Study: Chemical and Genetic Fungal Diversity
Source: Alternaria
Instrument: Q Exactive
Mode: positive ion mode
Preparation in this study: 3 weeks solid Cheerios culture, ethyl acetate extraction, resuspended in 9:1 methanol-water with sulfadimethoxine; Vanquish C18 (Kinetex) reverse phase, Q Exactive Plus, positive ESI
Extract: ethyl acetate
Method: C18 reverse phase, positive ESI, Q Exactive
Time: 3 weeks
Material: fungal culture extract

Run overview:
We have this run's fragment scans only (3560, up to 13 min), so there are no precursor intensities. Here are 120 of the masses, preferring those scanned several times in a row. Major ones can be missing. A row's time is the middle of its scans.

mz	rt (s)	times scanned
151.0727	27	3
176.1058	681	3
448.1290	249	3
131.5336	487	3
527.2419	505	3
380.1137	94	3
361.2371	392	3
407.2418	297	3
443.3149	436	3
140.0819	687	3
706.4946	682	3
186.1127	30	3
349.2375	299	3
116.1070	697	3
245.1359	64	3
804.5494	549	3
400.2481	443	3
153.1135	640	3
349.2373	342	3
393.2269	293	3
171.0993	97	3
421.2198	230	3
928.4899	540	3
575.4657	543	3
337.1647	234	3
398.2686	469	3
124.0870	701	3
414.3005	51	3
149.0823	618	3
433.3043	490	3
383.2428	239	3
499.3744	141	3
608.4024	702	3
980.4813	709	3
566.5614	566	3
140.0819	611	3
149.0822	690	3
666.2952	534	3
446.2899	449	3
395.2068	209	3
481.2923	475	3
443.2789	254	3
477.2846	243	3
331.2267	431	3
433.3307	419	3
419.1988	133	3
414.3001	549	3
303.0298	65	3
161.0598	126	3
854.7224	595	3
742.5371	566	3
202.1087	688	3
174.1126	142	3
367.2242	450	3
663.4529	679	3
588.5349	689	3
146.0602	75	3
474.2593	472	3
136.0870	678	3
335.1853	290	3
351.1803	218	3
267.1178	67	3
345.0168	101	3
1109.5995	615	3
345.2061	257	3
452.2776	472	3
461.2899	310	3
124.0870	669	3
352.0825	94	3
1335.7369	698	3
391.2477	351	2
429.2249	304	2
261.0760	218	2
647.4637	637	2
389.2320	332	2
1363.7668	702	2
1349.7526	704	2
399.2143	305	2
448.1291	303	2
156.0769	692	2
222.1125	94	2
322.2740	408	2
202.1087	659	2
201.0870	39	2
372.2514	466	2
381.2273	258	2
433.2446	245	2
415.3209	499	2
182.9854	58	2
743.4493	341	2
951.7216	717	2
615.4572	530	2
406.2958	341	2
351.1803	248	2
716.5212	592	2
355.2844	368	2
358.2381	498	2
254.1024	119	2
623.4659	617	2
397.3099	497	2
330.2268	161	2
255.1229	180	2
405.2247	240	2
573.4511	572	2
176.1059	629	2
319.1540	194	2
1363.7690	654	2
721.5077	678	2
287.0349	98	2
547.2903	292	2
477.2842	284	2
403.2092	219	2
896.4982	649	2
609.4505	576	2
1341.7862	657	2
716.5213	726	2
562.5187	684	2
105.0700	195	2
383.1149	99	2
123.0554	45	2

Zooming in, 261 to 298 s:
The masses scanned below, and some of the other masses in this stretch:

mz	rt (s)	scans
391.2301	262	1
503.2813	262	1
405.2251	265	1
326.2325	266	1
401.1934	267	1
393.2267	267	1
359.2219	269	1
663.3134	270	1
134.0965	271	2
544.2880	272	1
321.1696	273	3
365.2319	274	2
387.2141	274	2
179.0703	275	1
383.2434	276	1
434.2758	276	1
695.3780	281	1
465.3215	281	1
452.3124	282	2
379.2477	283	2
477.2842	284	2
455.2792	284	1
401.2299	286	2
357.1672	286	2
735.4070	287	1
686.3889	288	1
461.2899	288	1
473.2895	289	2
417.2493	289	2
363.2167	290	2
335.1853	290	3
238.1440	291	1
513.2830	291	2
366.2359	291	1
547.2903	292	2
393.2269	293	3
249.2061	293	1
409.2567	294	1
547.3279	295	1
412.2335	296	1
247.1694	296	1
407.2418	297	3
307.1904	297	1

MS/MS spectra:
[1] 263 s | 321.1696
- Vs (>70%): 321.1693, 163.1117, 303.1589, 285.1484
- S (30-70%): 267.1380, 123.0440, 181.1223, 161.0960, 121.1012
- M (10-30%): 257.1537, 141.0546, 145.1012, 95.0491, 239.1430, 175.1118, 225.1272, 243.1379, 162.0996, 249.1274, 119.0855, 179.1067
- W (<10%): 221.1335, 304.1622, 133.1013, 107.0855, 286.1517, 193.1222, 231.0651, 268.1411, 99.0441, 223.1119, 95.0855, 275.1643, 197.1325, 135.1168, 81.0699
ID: Likely formula C18H24O5 ([M+H]+, ion C18H25O5+).
Ranked candidates for C18H24O5 [M+H]+:
  CC12CCC3C(CCC4(O)C(O)C(=O)C=CC34O)C1CCC2=O 4%
  Tricycloalternarene L, CC(CCC(=O)O)C1=CCC2(C)OC3=C(CC12)C(=O)CCC3O 3%
  Tricycloalternarene a, CC(CCC(=O)O)C1=CCC2(C)OC3=C(CC12)C(=O)C(O)CC3 3%
  other 90%
Peak formulas, by exact mass:
  81.0699 C6H9+
  95.0491 C6H7O+
  95.0855 C7H11+
  99.0441 C5H7O2+
  107.0855 C8H11+
  119.0855 C9H11+
  123.0440 C7H7O2+ loss of C11H18O3
  133.1013 C10H13+ loss of C8H12O5
  135.1168 C10H15+ loss of C8H10O5
  141.0546 C7H9O3+ loss of C11H16O2
  145.1012 C11H13+ loss of C7H12O5
  161.0960 C11H13O+ loss of C7H12O4
  163.1117 C11H15O+ loss of C7H10O4
  175.1118 C12H15O+ loss of C6H10O4
  179.1067 C11H15O2+ loss of C7H10O3
  181.1223 C11H17O2+ loss of C7H8O3
  193.1222 C12H17O2+ loss of C6H8O3
  197.1325 C15H17+ loss of C3H8O5
  221.1335 C17H17+
  223.1119 C16H15O+
  225.1272 C16H17O+
  239.1430 C17H19O+
  243.1379 C16H19O2+ loss of C2H6O3
  249.1274 C18H17O+
  257.1537 C17H21O2+ loss of CH2O2 + H2O
  267.1380 C18H19O2+ loss of 3 H2O
  275.1643 C17H23O3+ loss of CH2O2
  285.1484 C18H21O3+ loss of 2 H2O
  303.1589 C18H23O4+ loss of H2O
  321.1693 C18H25O5+ precursor

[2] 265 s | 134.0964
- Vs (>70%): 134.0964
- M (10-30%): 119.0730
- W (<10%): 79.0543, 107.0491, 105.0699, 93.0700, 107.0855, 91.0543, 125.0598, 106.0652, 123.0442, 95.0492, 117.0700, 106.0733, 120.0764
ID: Composition C9H12N+; not identified further. May be an in-source fragment.
Peak formulas, by exact mass:
  79.0543 C6H7+ loss of C3H5N
  91.0543 C7H7+ loss of C2H5N
  93.0700 C7H9+ loss of C2H3N
  105.0699 C8H9+ loss of CH3N
  106.0652 C7H8N+ loss of C2H4
  107.0855 C8H11+ loss of HCN
  117.0700 C9H9+ loss of NH3
  119.0730 C8H9N+•
  134.0964 C9H12N+ precursor

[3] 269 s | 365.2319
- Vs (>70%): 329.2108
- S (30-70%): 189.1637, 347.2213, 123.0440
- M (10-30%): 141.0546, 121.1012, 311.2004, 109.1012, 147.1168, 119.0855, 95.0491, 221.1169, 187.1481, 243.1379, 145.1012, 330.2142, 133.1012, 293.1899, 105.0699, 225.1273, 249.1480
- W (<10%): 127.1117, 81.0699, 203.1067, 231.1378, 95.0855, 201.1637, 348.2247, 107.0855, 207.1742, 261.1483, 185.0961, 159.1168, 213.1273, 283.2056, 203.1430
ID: Composition C21H33O5+; not identified further.
Peak formulas, by exact mass:
  81.0699 C6H9+
  95.0491 C6H7O+
  95.0855 C7H11+
  105.0699 C8H9+
  107.0855 C8H11+
  109.1012 C8H13+
  119.0855 C9H11+
  123.0440 C7H7O2+
  127.1117 C8H15O+
  133.1012 C10H13+
  141.0546 C7H9O3+
  145.1012 C11H13+
  147.1168 C11H15+
  159.1168 C12H15+
  185.0961 C13H13O+
  187.1481 C14H19+ loss of C7H14O5
  189.1637 C14H21+ loss of C7H12O5
  201.1637 C15H21+ loss of C6H12O5
  203.1067 C13H15O2+ loss of C8H18O3
  203.1430 C14H19O+ loss of C7H14O4
  207.1742 C14H23O+ loss of C7H10O4
  221.1169 C13H17O3+ loss of C8H16O2
  231.1378 C15H19O2+ loss of C6H14O3
  249.1480 C15H21O3+ loss of C6H12O2
  261.1483 C16H21O3+ loss of C5H12O2
  283.2056 C20H27O+
  293.1899 C21H25O+
  311.2004 C21H27O2+ loss of 3 H2O
  329.2108 C21H29O3+ loss of 2 H2O
  347.2213 C21H31O4+ loss of H2O

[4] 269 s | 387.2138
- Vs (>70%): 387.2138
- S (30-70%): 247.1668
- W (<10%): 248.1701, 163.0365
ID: Likely formula C21H32O5 ([M+Na]+, ion C21H32NaO5+).
Ranked candidates for C21H32O5 [M+Na]+:
  Talarolutin B, CC1CC(=O)C2=C(O1)OC1(C)CCC3C(C)(C)C(O)CC(O)C3(C)C1C2 22%
  Tricycloalternarene 6a, CC(CCC(O)C(C)(C)O)C1=CCC2(C)OC3=C(CC12)C(=O)CCC3O 11%
  Tricycloalternarene E, CC(CO)CCCC(C)C1=CCC2(C)OC3=C(CC12O)C(=O)C(O)CC3 11%
  Tricycloalternarene 6b, CC(CCC(O)C(C)(C)O)C1=CCC2(C)OC3=C(CC12)C(=O)C(O)CC3 8%
  other 48%
Peak formulas, by exact mass:
  247.1668 C14H24NaO2+ loss of C7H8O3
  387.2138 C21H32NaO5+ precursor

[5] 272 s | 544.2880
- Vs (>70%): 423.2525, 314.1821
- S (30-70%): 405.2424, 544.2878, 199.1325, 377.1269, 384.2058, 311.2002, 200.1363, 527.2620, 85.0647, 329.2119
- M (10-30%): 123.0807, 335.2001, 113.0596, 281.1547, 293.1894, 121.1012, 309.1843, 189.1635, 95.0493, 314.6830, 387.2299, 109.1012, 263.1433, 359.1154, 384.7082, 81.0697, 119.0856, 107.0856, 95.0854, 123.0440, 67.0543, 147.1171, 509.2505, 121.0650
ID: Precursor loses NH3 to 527.2620, H2O + NH3 to 509.2505. Low-mass fragments fit 147.1171 C11H15+, 123.0807 C8H11O+, 123.0440 C7H7O2+, 121.0650 C8H9O+, 119.0856 C9H11+, 113.0596 C6H9O2+, 109.1012 C8H13+, 107.0856 C8H11+, 95.0854 C7H11+, 95.0493 C6H7O+, 85.0647 C5H9O+, 81.0697 C6H9+, 67.0543 C5H7+.

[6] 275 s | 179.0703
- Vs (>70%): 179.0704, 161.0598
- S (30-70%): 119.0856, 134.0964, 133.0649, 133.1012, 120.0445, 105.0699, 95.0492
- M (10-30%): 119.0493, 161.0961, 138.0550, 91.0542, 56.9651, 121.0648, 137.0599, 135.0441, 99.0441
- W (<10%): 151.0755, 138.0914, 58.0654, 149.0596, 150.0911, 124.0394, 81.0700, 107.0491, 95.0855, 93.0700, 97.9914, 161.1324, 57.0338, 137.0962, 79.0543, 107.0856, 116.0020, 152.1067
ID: Likely formula C10H10O3 ([M+H]+, ion C10H11O3+).
Peak formulas, by exact mass:
  57.0338 C3H5O+ loss of C7H6O2
  79.0543 C6H7+ loss of C4H4O3
  81.0700 C6H9+ loss of C4H2O3
  91.0542 C7H7+ loss of C3H4O3
  93.0700 C7H9+ loss of C3H2O3
  95.0492 C6H7O+ loss of C4H4O2
  95.0855 C7H11+ loss of C3O3
  99.0441 C5H7O2+ loss of C5H4O
  105.0699 C8H9+ loss of C2H2O3
  107.0491 C7H7O+ loss of C3H4O2
  107.0856 C8H11+ loss of C2O3
  119.0493 C8H7O+ loss of C2H4O2
  121.0648 C8H9O+ loss of C2H2O2
  133.0649 C9H9O+ loss of CH2O2
  135.0441 C8H7O2+ loss of C2H4O
  137.0599 C8H9O2+ loss of C2H2O
  149.0596 C9H9O2+ loss of CH2O
  151.0755 C9H11O2+ loss of CO
  161.0598 C10H9O2+ loss of H2O
  179.0704 C10H11O3+ precursor

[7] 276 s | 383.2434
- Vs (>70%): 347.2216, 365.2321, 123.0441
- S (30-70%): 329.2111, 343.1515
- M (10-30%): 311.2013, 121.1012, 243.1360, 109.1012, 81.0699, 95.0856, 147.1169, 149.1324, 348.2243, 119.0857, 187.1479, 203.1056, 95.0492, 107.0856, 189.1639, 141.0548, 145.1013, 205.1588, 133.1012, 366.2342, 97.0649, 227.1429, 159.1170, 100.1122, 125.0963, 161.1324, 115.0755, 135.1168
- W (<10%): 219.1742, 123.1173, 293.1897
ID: Composition C21H35O6+; not identified further. Likely class: Prenol lipids.
Peak formulas, by exact mass:
  81.0699 C6H9+
  95.0492 C6H7O+
  95.0856 C7H11+
  97.0649 C6H9O+
  107.0856 C8H11+
  109.1012 C8H13+
  115.0755 C6H11O2+
  119.0857 C9H11+
  123.0441 C7H7O2+
  123.1173 C9H15+
  125.0963 C8H13O+
  133.1012 C10H13+
  135.1168 C10H15+
  141.0548 C7H9O3+
  145.1013 C11H13+
  147.1169 C11H15+
  149.1324 C11H17+
  159.1170 C12H15+
  161.1324 C12H17+
  187.1479 C14H19+ loss of C7H16O6
  189.1639 C14H21+ loss of C7H14O6
  205.1588 C14H21O+ loss of C7H14O5
  219.1742 C15H23O+ loss of C6H12O5
  293.1897 C21H25O+
  311.2013 C21H27O2+
  329.2111 C21H29O3+ loss of 3 H2O
  347.2216 C21H31O4+ loss of 2 H2O
  365.2321 C21H33O5+ loss of H2O

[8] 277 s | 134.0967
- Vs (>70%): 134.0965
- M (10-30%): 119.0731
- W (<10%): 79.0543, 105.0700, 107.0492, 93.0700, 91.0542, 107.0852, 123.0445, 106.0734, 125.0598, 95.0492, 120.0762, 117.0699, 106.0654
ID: Composition C9H12N+; not identified further.
Ranked candidates:
  Halostachine, CNCC(O)c1ccccc1 as [M+H-H2O]+ 8%
  2-methyl-1H-azonine, Cc1ccccccc[nH]1 as [M+H]+ 6%
  3-methyl-1H-azonine, Cc1cccccc[nH]c1 as [M+H]+ 4%
  other 82%
Peak formulas, by exact mass:
  79.0543 C6H7+ loss of C3H5N
  91.0542 C7H7+ loss of C2H5N
  93.0700 C7H9+ loss of C2H3N
  105.0700 C8H9+ loss of CH3N
  106.0654 C7H8N+ loss of C2H4
  107.0852 C8H11+ loss of HCN
  117.0699 C9H9+ loss of NH3
  119.0731 C8H9N+•
  134.0965 C9H12N+ precursor

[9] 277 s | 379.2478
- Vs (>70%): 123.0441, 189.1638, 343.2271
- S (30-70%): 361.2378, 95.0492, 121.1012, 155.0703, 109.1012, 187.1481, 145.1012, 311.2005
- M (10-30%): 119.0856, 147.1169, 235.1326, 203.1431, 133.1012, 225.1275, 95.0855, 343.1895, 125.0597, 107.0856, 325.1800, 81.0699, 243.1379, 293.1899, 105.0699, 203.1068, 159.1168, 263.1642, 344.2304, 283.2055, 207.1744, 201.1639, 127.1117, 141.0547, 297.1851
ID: Composition C22H35O5+; not identified further. Likely class: Prenol lipids.
Peak formulas, by exact mass:
  81.0699 C6H9+
  95.0492 C6H7O+
  95.0855 C7H11+
  105.0699 C8H9+
  107.0856 C8H11+
  109.1012 C8H13+
  119.0856 C9H11+
  123.0441 C7H7O2+
  125.0597 C7H9O2+
  127.1117 C8H15O+
  133.1012 C10H13+
  141.0547 C7H9O3+
  145.1012 C11H13+
  147.1169 C11H15+
  155.0703 C8H11O3+
  159.1168 C12H15+
  187.1481 C14H19+ loss of C8H16O5
  189.1638 C14H21+ loss of C8H14O5
  201.1639 C15H21+ loss of C7H14O5
  203.1068 C13H15O2+ loss of C9H20O3
  203.1431 C14H19O+ loss of C8H16O4
  207.1744 C14H23O+ loss of C8H12O4
  235.1326 C14H19O3+ loss of C8H16O2
  263.1642 C16H23O3+ loss of C6H12O2
  283.2055 C20H27O+
  293.1899 C21H25O+
  297.1851 C20H25O2+
  311.2005 C21H27O2+
  343.2271 C22H31O3+ loss of 2 H2O
  361.2378 C22H33O4+ loss of H2O

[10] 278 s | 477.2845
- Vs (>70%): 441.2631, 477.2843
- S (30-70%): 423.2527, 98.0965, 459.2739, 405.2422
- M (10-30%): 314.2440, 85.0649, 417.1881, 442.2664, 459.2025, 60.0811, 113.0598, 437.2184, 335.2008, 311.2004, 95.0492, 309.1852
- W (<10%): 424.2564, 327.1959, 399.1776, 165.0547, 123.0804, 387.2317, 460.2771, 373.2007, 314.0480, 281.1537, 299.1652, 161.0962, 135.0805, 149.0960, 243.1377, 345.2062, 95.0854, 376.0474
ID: Composition C27H41O7+; not identified further.
Peak formulas, by exact mass:
  85.0649 C5H9O+
  95.0492 C6H7O+
  95.0854 C7H11+
  113.0598 C6H9O2+
  123.0804 C8H11O+
  135.0805 C9H11O+
  149.0960 C10H13O+
  161.0962 C11H13O+
  165.0547 C9H9O3+
  243.1377 C16H19O2+
  299.1652 C19H23O3+ loss of C8H18O4
  311.2004 C21H27O2+ loss of C6H14O5
  327.1959 C21H27O3+ loss of C6H14O4
  345.2062 C21H29O4+ loss of C6H12O3
  373.2007 C22H29O5+ loss of C5H12O2
  387.2317 C27H31O2+
  405.2422 C27H33O3+
  423.2527 C27H35O4+ loss of 3 H2O
  441.2631 C27H37O5+ loss of 2 H2O
  459.2739 C27H39O6+ loss of H2O
  477.2843 C27H41O7+ precursor

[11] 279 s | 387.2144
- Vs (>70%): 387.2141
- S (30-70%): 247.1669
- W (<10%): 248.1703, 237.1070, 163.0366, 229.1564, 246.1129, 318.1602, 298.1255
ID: Likely formula C21H32O5 ([M+Na]+, ion C21H32NaO5+).
Ranked candidates for C21H32O5 [M+Na]+:
  Talarolutin B, CC1CC(=O)C2=C(O1)OC1(C)CCC3C(C)(C)C(O)CC(O)C3(C)C1C2 21%
  Tricycloalternarene 6a, CC(CCC(O)C(C)(C)O)C1=CCC2(C)OC3=C(CC12)C(=O)CCC3O 11%
  Tricycloalternarene E, CC(CO)CCCC(C)C1=CCC2(C)OC3=C(CC12O)C(=O)C(O)CC3 11%
  Tricycloalternarene 6b, CC(CCC(O)C(C)(C)O)C1=CCC2(C)OC3=C(CC12)C(=O)C(O)CC3 8%
  other 49%
Peak formulas, by exact mass:
  163.0366 C7H8NaO3+
  247.1669 C14H24NaO2+ loss of C7H8O3
  387.2141 C21H32NaO5+ precursor

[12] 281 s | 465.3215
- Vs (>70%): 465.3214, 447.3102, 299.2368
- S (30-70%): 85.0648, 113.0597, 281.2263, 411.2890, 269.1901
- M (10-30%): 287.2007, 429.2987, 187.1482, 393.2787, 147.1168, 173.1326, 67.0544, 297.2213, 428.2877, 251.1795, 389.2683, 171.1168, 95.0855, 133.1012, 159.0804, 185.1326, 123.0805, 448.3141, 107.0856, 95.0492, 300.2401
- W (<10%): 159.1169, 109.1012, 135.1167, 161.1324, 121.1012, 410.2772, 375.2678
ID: Composition C27H45O6+; not identified further. Likely class: Steroids and steroid derivatives.
Peak formulas, by exact mass:
  67.0544 C5H7+
  85.0648 C5H9O+
  95.0492 C6H7O+
  95.0855 C7H11+
  107.0856 C8H11+
  109.1012 C8H13+
  113.0597 C6H9O2+
  123.0805 C8H11O+
  133.1012 C10H13+
  135.1167 C10H15+
  147.1168 C11H15+
  159.0804 C11H11O+
  159.1169 C12H15+
  161.1324 C12H17+
  171.1168 C13H15+
  173.1326 C13H17+
  185.1326 C14H17+
  187.1482 C14H19+
  251.1795 C19H23+
  287.2007 C19H27O2+ loss of C8H18O4
  299.2368 C21H31O+ loss of C6H14O5
  375.2678 C27H35O+
  389.2683 C24H37O4+ loss of C3H8O2
  393.2787 C27H37O2+
  411.2890 C27H39O3+ loss of 3 H2O
  429.2987 C27H41O4+ loss of 2 H2O
  447.3102 C27H43O5+ loss of H2O
  465.3214 C27H45O6+ precursor

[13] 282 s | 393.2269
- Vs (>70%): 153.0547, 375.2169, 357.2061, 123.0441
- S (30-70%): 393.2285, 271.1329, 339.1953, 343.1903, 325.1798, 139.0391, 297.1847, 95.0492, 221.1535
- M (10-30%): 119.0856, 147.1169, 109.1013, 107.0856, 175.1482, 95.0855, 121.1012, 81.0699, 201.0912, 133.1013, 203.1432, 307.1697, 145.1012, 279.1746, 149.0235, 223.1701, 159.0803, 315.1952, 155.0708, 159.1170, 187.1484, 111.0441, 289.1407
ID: Composition C22H33O6+; not identified further.
Peak formulas, by exact mass:
  81.0699 C6H9+
  95.0492 C6H7O+
  95.0855 C7H11+
  107.0856 C8H11+
  109.1013 C8H13+
  111.0441 C6H7O2+
  119.0856 C9H11+
  123.0441 C7H7O2+
  133.1013 C10H13+
  139.0391 C7H7O3+
  145.1012 C11H13+
  147.1169 C11H15+
  149.0235 C8H5O3+
  153.0547 C8H9O3+
  155.0708 C8H11O3+
  159.0803 C11H11O+
  159.1170 C12H15+
  175.1482 C13H19+
  187.1484 C14H19+
  201.0912 C13H13O2+ loss of C9H20O4
  203.1432 C14H19O+ loss of C8H14O5
  221.1535 C14H21O2+ loss of C8H12O4
  223.1701 C14H23O2+ loss of C8H10O4
  279.1746 C20H23O+
  297.1847 C20H25O2+
  307.1697 C21H23O2+
  315.1952 C20H27O3+ loss of C2H6O3
  325.1798 C21H25O3+
  339.1953 C22H27O3+ loss of 3 H2O
  343.1903 C21H27O4+
  357.2061 C22H29O4+ loss of 2 H2O
  375.2169 C22H31O5+ loss of H2O
  393.2285 C22H33O6+ precursor

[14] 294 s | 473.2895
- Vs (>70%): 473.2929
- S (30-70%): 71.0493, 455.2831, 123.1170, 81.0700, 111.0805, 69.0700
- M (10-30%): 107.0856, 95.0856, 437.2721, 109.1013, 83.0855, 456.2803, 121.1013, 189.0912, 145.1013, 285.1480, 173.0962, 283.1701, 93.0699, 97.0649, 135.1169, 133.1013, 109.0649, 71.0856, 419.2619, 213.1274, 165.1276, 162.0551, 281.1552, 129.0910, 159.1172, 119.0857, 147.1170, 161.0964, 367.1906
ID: Low-mass fragments fit 165.1276 C11H17O+, 159.1172 C12H15+, 147.1170 C11H15+, 145.1013 C11H13+, 135.1169 C10H15+, 133.1013 C10H13+, 129.0910 C7H13O2+, 123.1170 C9H15+, 119.0857 C9H11+, 111.0805 C7H11O+, 109.1013 C8H13+, 109.0649 C7H9O+, 107.0856 C8H11+, 97.0649 C6H9O+, 95.0856 C7H11+, 93.0699 C7H9+, 83.0855 C6H11+, 81.0700 C6H9+, 71.0856 C5H11+, 71.0493 C4H7O+, 69.0700 C5H9+.

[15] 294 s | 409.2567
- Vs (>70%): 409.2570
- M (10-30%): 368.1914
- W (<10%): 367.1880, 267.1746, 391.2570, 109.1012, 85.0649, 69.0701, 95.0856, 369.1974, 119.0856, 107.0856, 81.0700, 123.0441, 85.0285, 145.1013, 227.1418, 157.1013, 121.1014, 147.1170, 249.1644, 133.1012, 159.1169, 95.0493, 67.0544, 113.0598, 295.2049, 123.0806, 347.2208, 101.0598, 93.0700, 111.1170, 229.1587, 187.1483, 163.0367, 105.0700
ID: Tentative composition C23H37O6+. This scan alone may not settle the call.
Peak formulas, by exact mass:
  67.0544 C5H7+
  69.0701 C5H9+
  81.0700 C6H9+
  85.0285 C4H5O2+
  85.0649 C5H9O+
  93.0700 C7H9+
  95.0493 C6H7O+
  95.0856 C7H11+
  101.0598 C5H9O2+
  105.0700 C8H9+
  107.0856 C8H11+
  109.1012 C8H13+
  111.1170 C8H15+
  113.0598 C6H9O2+
  119.0856 C9H11+
  123.0441 C7H7O2+
  123.0806 C8H11O+
  133.1012 C10H13+
  145.1013 C11H13+
  147.1170 C11H15+
  157.1013 C12H13+
  159.1169 C12H15+
  187.1483 C14H19+
  229.1587 C16H21O+ loss of C7H16O5
  295.2049 C21H27O+
  347.2208 C21H31O4+ loss of C2H6O2
  409.2570 C23H37O6+ precursor

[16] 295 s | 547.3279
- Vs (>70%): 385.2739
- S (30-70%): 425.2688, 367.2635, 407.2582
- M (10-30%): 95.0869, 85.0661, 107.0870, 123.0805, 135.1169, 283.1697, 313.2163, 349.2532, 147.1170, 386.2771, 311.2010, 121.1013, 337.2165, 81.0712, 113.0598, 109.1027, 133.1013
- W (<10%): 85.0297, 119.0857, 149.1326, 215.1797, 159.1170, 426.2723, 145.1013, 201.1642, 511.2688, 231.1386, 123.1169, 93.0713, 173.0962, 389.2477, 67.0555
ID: Likely formula C31H46O8 ([M+H]+, ion C31H47O8+). This scan alone may not settle the call.
Peak formulas, by exact mass:
  113.0598 C6H9O2+
  119.0857 C9H11+
  123.0805 C8H11O+
  123.1169 C9H15+
  133.1013 C10H13+
  135.1169 C10H15+
  145.1013 C11H13+
  147.1170 C11H15+
  149.1326 C11H17+
  159.1170 C12H15+
  173.0962 C12H13O+
  201.1642 C15H21+
  215.1797 C16H23+
  231.1386 C15H19O2+
  283.1697 C19H23O2+
  311.2010 C21H27O2+
  313.2163 C21H29O2+
  337.2165 C23H29O2+
  349.2532 C25H33O+ loss of C6H14O7
  367.2635 C25H35O2+ loss of C6H12O6
  385.2739 C25H37O3+ loss of C6H10O5
  425.2688 C27H37O4+ loss of C4H10O4

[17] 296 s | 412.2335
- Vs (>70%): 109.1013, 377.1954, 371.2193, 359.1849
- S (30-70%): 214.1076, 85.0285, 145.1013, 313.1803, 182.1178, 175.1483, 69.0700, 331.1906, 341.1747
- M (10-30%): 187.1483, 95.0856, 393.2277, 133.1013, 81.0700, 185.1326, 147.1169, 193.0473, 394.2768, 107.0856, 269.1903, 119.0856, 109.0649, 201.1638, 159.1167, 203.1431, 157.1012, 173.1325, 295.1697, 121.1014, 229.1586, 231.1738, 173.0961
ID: Tentative composition C21H34NO7+.
Peak formulas, by exact mass:
  69.0700 C5H9+
  81.0700 C6H9+
  85.0285 C4H5O2+
  95.0856 C7H11+
  107.0856 C8H11+
  109.0649 C7H9O+
  109.1013 C8H13+
  119.0856 C9H11+
  133.1013 C10H13+
  145.1013 C11H13+
  147.1169 C11H15+
  157.1012 C12H13+
  159.1167 C12H15+
  173.0961 C12H13O+
  173.1325 C13H17+
  175.1483 C13H19+
  182.1178 C10H16NO2+
  185.1326 C14H17+
  187.1483 C14H19+
  201.1638 C15H21+
  203.1431 C14H19O+
  214.1076 C10H16NO4+ loss of C11H18O3
  229.1586 C16H21O+ loss of C5H13NO6
  231.1738 C16H23O+ loss of C5H11NO6
  269.1903 C19H25O+
  295.1697 C20H23O2+
  313.1803 C20H25O3+
  331.1906 C20H27O4+
  341.1747 C21H25O4+
  359.1849 C21H27O5+ loss of 2 H2O + NH3
  377.1954 C21H29O6+ loss of H2O + NH3

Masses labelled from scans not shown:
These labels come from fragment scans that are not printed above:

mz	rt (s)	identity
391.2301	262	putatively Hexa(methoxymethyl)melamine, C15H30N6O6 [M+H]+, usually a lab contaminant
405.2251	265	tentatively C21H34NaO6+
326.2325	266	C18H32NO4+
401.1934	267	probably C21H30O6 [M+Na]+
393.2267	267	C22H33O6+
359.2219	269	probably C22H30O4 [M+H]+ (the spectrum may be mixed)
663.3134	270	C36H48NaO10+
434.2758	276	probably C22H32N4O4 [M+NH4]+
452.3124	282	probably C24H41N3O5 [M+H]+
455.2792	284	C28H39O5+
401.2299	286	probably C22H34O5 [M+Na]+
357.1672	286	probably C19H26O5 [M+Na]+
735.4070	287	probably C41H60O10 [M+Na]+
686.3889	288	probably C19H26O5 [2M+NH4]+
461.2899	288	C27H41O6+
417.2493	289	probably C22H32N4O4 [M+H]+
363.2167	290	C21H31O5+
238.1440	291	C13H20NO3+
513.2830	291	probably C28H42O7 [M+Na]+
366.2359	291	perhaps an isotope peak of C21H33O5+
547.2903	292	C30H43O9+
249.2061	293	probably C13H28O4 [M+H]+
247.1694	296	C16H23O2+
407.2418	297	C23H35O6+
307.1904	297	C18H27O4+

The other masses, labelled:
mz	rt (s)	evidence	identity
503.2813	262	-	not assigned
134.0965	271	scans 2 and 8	C9H12N+
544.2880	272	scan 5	not assigned
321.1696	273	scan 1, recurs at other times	probably C18H24O5 [M+H]+ (perhaps background, or a peak's tail)
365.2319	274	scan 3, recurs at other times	C21H33O5+ (perhaps background, or a peak's tail)
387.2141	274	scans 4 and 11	probably C21H32O5 [M+Na]+
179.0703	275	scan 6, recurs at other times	probably C10H10O3 [M+H]+ (perhaps background, or a peak's tail)
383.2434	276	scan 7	C21H35O6+
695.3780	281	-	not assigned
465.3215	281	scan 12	C27H45O6+
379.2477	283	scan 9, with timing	probably [M+H]+ of the molecule that gives 401.2299 (C22H34O5)
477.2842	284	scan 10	C27H41O7+
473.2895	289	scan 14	not assigned
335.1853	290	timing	probably [M+H]+ of the molecule that gives 357.1672 (C19H26O5)
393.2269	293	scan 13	C22H33O6+
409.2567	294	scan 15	tentatively C23H37O6+
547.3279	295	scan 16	probably C31H46O8 [M+H]+
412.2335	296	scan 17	tentatively C21H34NO7+

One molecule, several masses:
- At 286 s, 2 masses probably come from one molecule, C22H34O5: 401.2299 [M+Na]+ and 379.2477 [M+H]+.
- At 286 s, 2 masses probably come from one molecule, C19H26O5: 357.1672 [M+Na]+ and 335.1853 [M+H]+.